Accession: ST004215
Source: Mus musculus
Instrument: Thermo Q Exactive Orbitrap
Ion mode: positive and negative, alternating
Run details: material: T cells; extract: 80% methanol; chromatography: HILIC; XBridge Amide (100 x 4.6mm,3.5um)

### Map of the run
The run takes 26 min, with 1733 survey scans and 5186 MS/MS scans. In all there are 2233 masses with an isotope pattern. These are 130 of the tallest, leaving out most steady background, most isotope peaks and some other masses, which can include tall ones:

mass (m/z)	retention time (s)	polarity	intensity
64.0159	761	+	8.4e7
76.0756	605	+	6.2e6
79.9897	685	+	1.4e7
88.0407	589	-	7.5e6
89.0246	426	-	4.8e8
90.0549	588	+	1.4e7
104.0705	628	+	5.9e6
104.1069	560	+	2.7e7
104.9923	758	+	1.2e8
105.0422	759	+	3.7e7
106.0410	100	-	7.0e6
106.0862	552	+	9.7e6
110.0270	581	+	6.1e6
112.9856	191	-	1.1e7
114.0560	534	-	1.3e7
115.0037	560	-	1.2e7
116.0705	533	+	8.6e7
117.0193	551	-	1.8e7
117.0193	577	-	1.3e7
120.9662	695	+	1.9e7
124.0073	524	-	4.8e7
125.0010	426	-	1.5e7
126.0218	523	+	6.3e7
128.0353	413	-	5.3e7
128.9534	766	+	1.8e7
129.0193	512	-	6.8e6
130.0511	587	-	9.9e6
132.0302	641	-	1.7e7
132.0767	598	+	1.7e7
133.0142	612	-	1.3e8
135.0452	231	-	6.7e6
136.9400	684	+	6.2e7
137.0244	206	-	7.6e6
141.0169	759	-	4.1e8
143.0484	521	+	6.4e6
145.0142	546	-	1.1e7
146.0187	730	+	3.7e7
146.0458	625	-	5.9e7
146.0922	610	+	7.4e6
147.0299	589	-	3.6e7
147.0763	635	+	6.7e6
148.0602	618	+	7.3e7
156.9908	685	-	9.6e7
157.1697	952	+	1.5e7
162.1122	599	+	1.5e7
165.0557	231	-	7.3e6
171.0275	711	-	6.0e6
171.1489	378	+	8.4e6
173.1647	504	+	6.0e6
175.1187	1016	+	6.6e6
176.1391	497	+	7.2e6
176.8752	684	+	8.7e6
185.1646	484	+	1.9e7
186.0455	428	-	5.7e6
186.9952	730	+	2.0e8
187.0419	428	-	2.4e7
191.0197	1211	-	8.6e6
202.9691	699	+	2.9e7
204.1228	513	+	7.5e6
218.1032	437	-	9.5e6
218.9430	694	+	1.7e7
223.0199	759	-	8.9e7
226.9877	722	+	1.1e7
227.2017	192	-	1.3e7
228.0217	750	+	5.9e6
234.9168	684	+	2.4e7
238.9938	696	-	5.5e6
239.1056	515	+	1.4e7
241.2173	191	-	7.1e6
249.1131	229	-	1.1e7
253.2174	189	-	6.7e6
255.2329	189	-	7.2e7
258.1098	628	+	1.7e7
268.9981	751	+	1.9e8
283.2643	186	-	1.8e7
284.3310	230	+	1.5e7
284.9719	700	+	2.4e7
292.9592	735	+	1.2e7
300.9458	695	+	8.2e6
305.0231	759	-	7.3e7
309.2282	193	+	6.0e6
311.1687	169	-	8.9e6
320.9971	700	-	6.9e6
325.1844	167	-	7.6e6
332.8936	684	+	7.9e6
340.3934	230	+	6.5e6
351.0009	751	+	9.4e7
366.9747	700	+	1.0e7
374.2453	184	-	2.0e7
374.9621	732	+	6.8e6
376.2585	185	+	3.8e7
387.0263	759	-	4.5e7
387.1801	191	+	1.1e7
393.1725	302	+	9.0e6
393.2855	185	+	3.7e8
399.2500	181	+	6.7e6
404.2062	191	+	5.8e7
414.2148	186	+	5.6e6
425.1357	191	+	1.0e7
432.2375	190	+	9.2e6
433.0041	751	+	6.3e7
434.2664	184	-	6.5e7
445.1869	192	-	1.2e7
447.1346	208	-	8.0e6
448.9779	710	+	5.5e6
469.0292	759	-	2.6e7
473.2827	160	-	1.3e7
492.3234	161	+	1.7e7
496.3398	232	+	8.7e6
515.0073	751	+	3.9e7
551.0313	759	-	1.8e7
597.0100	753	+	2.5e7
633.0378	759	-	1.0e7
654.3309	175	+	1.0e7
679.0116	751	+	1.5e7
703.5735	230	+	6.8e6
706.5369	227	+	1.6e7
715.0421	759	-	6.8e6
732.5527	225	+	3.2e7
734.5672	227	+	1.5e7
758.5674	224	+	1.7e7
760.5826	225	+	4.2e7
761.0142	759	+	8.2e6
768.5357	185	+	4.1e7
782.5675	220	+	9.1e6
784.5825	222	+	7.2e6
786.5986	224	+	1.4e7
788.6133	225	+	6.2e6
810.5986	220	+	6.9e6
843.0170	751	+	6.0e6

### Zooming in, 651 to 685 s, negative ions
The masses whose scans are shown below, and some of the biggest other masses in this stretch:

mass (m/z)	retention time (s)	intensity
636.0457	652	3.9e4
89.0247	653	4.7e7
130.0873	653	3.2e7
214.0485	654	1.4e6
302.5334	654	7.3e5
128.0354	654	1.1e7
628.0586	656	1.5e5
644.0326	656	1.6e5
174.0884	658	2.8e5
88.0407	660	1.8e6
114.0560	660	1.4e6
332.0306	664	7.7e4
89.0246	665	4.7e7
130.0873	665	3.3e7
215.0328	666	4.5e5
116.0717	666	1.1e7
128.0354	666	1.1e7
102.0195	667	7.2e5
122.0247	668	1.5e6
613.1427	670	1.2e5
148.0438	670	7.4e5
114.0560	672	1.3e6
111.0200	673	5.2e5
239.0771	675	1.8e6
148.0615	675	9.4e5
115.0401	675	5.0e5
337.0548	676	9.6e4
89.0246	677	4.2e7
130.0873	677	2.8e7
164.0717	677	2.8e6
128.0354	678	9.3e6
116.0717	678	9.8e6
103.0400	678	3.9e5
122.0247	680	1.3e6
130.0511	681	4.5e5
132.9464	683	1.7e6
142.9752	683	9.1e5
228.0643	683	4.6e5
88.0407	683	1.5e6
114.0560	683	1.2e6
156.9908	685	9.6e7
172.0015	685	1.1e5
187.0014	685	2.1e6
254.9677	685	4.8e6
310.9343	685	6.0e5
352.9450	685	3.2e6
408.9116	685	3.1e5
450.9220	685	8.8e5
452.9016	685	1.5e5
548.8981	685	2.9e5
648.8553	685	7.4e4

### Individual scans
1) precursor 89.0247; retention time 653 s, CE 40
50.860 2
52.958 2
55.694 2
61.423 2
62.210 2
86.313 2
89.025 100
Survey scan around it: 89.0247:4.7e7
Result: Composition C3H5O3-; not identified further. May be an in-source fragment.

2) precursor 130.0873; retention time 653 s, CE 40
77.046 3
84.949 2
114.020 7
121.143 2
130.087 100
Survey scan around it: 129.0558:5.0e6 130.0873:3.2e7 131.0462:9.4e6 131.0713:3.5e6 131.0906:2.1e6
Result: Composition C6H12NO2-; not identified further.

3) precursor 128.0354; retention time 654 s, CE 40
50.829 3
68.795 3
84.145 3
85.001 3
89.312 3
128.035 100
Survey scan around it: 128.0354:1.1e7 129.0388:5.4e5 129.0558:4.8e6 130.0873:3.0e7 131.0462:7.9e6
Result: Ion formula probably C5H6NO3-. This scan alone may not settle the call.

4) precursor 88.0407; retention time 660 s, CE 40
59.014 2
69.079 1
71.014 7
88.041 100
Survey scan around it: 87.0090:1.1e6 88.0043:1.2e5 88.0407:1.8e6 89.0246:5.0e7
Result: Likely formula C3H7NO2 ([M-H]-, ion C3H6NO2-).
Candidates for C3H7NO2 [M-H]-, with the chance of each: 0.06 Alanine, CC(N)C(=O)O; 0.06 3-amino-2-hydroxypropanal, NCC(O)C=O (in silico); 0.05 2-aminoprop-1-ene-1,1-diol, CC(N)=C(O)O; 0.03 beta-Alanine, NCCC(=O)O; 0.80 not listed
Peaks: 88.041: C3H6NO2- (precursor); 71.014: C3H3O2- (loss of NH3); 59.014: C2H3O2- (loss of CH3N)

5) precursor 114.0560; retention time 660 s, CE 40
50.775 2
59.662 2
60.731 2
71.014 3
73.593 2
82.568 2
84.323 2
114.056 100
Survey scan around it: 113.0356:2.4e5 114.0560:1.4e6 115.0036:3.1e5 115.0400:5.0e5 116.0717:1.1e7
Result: Composition C5H8NO2-; not identified further. This scan alone may not settle the call.

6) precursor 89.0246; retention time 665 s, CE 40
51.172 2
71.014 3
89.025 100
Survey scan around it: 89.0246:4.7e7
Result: Composition C3H5O3-; not identified further. May be an in-source fragment.
Peaks: 89.025: C3H5O3- (precursor); 71.014: C3H3O2- (loss of H2O)

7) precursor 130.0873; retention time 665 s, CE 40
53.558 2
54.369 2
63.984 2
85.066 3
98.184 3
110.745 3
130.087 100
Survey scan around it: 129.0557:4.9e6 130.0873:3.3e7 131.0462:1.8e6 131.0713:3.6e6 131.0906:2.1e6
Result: Ion formula probably C6H12NO2-. This scan alone may not settle the call.

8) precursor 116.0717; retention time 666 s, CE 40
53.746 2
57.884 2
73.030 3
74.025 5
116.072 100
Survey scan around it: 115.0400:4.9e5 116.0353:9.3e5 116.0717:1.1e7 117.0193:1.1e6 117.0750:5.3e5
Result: Composition C5H10NO2-; not identified further. Likely class: Carboxylic acids and derivatives.
Peaks: 116.072: C5H10NO2- (precursor); 74.025: C2H4NO2- (loss of C3H6); 73.030: C3H5O2- (loss of C2H5N)

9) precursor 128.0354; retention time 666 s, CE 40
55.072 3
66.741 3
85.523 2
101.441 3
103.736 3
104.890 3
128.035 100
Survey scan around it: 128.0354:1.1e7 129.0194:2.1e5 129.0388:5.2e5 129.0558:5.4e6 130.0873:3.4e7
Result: Composition C5H6NO3-; not identified further. This scan alone may not settle the call.

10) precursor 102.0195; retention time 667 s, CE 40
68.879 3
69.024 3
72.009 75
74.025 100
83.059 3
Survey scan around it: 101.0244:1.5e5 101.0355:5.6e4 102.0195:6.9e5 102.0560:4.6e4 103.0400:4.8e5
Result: Composition C3H4NO3-; not identified further. May be an in-source fragment.
Peaks: 74.025: C2H4NO2- (loss of CO); 72.009: C2H2NO2- (loss of CH2O)

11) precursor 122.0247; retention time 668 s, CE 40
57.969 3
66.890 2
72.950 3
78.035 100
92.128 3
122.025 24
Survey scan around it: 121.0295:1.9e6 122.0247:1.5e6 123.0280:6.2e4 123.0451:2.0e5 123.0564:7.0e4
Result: Likely formula C6H5NO2 ([M-H]-, ion C6H4NO2-).
Candidates for C6H5NO2 [M-H]-, with the chance of each: 0.41 nicotinic acid, O=C(O)c1cccnc1; 0.13 Isonicotinic acid, O=C(O)c1ccncc1; 0.03 5-cyanopenta-2,4-dienoic acid, N#CC=CC=CC(=O)O; 0.43 not listed
Peaks: 122.025: C6H4NO2- (precursor); 78.035: C5H4N- (loss of CO2)

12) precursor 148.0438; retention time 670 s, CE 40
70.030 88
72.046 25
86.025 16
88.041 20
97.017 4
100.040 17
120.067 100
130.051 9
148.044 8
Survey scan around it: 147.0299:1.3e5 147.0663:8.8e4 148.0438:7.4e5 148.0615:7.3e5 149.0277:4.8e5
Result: Composition C5H10NO2S-; not identified further. Likely class: Carboxylic acids and derivatives.
Peaks: 148.044: C5H10NO2S- (precursor); 100.040: C4H6NO2- (loss of CH4S); 88.041: C3H6NO2- (loss of C2H4S); 86.025: C3H4NO2- (loss of C2H6S); 72.046: C3H6NO- (loss of C2H4OS); 70.030: C3H4NO- (loss of C2H6OS)

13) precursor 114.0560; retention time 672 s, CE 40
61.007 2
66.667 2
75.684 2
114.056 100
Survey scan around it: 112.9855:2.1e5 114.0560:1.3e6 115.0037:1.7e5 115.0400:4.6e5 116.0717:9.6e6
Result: Composition C5H8NO2-; not identified further. This scan alone may not settle the call.

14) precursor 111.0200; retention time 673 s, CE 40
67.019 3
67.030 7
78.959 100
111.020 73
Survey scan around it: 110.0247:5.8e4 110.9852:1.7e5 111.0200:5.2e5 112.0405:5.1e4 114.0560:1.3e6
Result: Composition C4H3N2O2-; not identified further. Much of the strong signal is not assigned to this ion.

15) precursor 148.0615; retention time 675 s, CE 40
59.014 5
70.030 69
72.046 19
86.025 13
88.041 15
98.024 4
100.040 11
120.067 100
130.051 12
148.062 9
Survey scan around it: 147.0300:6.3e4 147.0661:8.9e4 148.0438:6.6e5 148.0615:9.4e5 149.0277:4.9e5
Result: Composition C5H10NO4-; not identified further.
Peaks: 148.062: C5H10NO4- (precursor); 130.051: C5H8NO3- (loss of H2O); 120.067: C4H10NO3- (loss of CO); 100.040: C4H6NO2- (loss of CH4O2); 98.024: C4H4NO2-; 88.041: C3H6NO2- (loss of C2H4O2); 86.025: C3H4NO2- (loss of C2H6O2); 72.046: C3H6NO- (loss of C2H4O3); 70.030: C3H4NO- (loss of C2H6O3); 59.014: C2H3O2- (loss of C3H7NO2)

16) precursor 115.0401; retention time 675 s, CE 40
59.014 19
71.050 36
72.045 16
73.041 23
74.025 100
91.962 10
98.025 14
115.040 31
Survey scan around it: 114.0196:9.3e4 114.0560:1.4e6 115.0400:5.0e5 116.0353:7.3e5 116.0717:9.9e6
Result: Likely formula C5H8O3 ([M-H]-, ion C5H7O3-). Much of the strong signal is not assigned to this ion.

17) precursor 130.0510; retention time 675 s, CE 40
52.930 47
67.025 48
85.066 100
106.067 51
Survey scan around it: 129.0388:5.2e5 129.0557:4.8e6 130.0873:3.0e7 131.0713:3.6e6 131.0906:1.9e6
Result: Ion formula probably C5H8NO3-. The spectrum may be mixed.

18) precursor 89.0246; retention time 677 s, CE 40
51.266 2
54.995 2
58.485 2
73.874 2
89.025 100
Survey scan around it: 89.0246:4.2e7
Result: Composition C3H5O3-; not identified further. May be an in-source fragment.

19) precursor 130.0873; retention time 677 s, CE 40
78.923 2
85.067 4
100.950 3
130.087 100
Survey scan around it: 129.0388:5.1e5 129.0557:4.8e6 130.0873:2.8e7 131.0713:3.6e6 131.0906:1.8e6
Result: Composition C6H12NO2-; not identified further.

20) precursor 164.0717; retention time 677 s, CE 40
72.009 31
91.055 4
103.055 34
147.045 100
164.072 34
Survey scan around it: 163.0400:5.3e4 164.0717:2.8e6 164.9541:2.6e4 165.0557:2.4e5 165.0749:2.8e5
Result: Likely Phenylalanine, NC(Cc1ccccc1)C(=O)O (C9H11NO2, [M-H]-). Likely class: Carboxylic acids and derivatives.
Candidates for C9H11NO2 [M-H]-, with the chance of each: 0.74 Phenylalanine, NC(Cc1ccccc1)C(=O)O; 0.26 not listed
Peaks: 164.072: C9H10NO2- (precursor); 147.045: C9H7O2- (loss of NH3); 103.055: C8H7- (loss of CH3NO2); 91.055: C7H7- (loss of C2H3NO2); 72.009: C2H2NO2- (loss of C7H8)

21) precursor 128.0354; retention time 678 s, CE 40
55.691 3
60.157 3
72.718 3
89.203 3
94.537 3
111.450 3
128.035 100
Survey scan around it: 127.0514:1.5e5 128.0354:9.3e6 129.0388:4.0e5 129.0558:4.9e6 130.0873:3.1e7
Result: Ion formula probably C5H6NO3-. May be an in-source fragment.

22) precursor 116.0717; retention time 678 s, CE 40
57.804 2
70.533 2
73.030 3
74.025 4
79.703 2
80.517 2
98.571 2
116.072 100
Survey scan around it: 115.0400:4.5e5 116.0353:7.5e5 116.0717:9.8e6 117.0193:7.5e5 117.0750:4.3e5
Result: Composition C5H10NO2-; not identified further.

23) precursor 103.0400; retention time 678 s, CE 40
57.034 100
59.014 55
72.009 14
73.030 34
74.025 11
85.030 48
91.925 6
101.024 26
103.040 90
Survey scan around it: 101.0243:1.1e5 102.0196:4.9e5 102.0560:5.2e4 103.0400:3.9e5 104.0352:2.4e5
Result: Composition C4H7O3-; not identified further.
Peaks: 103.040: C4H7O3- (precursor); 85.030: C4H5O2- (loss of H2O); 73.030: C3H5O2- (loss of CH2O); 59.014: C2H3O2- (loss of C2H4O); 57.034: C3H5O- (loss of CH2O2)

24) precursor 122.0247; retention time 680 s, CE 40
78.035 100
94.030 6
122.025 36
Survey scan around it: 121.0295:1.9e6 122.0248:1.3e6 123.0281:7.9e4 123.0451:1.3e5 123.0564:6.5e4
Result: Likely formula C6H5NO2 ([M-H]-, ion C6H4NO2-). Likely class: Pyridines and derivatives.
Candidates for C6H5NO2 [M-H]-, with the chance of each: 0.18 nicotinic acid, O=C(O)c1cccnc1; 0.10 Isonicotinic acid, O=C(O)c1ccncc1; 0.72 not listed
Peaks: 122.025: C6H4NO2- (precursor); 94.030: C5H4NO- (loss of CO); 78.035: C5H4N- (loss of CO2)

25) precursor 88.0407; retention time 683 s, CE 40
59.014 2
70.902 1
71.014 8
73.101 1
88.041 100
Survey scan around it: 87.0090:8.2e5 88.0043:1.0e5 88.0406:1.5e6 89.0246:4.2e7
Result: Likely formula C3H7NO2 ([M-H]-, ion C3H6NO2-).
Candidates for C3H7NO2 [M-H]-, with the chance of each: 0.11 beta-Alanine, NCCC(=O)O; 0.89 not listed
Peaks: 88.041: C3H6NO2- (precursor); 71.014: C3H3O2- (loss of NH3); 59.014: C2H3O2- (loss of CH3N)

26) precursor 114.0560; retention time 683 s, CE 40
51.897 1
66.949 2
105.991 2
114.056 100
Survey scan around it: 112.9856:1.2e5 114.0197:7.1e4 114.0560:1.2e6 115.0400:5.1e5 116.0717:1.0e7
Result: Ion formula probably C5H8NO2-.

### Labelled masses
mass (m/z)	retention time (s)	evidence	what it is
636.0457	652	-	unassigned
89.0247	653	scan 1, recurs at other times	probably C3H5O3- (perhaps background, or a peak's tail)
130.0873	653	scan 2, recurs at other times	probably C6H12NO2- (perhaps background, or a peak's tail)
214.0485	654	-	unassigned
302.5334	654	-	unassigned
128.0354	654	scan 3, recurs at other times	tentatively C5H6NO3- (perhaps background, or a peak's tail)
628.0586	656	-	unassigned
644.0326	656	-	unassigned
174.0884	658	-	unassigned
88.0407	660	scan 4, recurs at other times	probably C3H7NO2 [M-H]- (perhaps background, or a peak's tail)
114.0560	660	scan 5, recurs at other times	probably C5H8NO2- (perhaps background, or a peak's tail)
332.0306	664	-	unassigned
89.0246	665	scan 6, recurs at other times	probably C3H5O3- (perhaps background, or a peak's tail)
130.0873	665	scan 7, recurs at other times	tentatively C6H12NO2- (perhaps background, or a peak's tail)
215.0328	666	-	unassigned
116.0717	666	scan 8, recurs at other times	C5H10NO2- (perhaps background, or a peak's tail)
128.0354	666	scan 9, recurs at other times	probably C5H6NO3- (perhaps background, or a peak's tail)
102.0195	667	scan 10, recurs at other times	C3H4NO3- (perhaps background, or a peak's tail)
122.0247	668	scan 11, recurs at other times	probably C6H5NO2 [M-H]- (perhaps background, or a peak's tail)
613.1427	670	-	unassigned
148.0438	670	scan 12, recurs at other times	C5H10NO2S- (perhaps background, or a peak's tail)
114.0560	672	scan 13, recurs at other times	probably C5H8NO2- (perhaps background, or a peak's tail)
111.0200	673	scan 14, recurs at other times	probably C4H3N2O2- (the spectrum may be mixed) (perhaps background, or a peak's tail)
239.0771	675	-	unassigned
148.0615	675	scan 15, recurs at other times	C5H10NO4- (perhaps background, or a peak's tail)
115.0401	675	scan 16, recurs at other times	probably C5H8O3 [M-H]- (the spectrum may be mixed) (perhaps background, or a peak's tail)
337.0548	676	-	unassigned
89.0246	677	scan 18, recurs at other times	probably C3H5O3- (perhaps background, or a peak's tail)
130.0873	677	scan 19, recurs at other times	probably C6H12NO2- (perhaps background, or a peak's tail)
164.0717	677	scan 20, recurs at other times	likely Phenylalanine, C9H11NO2 [M-H]- (perhaps background, or a peak's tail)
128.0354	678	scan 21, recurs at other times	tentatively C5H6NO3- (perhaps background, or a peak's tail)
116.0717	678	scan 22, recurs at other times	probably C5H10NO2- (perhaps background, or a peak's tail)
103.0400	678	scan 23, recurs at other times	C4H7O3- (perhaps background, or a peak's tail)
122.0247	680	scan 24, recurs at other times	probably C6H5NO2 [M-H]- (perhaps background, or a peak's tail)
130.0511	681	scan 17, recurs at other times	tentatively C5H8NO3- (the spectrum may be mixed) (perhaps background, or a peak's tail)
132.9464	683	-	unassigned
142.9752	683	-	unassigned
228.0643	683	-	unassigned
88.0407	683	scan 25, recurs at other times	probably C3H7NO2 [M-H]- (perhaps background, or a peak's tail)
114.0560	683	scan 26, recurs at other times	tentatively C5H8NO2- (perhaps background, or a peak's tail)
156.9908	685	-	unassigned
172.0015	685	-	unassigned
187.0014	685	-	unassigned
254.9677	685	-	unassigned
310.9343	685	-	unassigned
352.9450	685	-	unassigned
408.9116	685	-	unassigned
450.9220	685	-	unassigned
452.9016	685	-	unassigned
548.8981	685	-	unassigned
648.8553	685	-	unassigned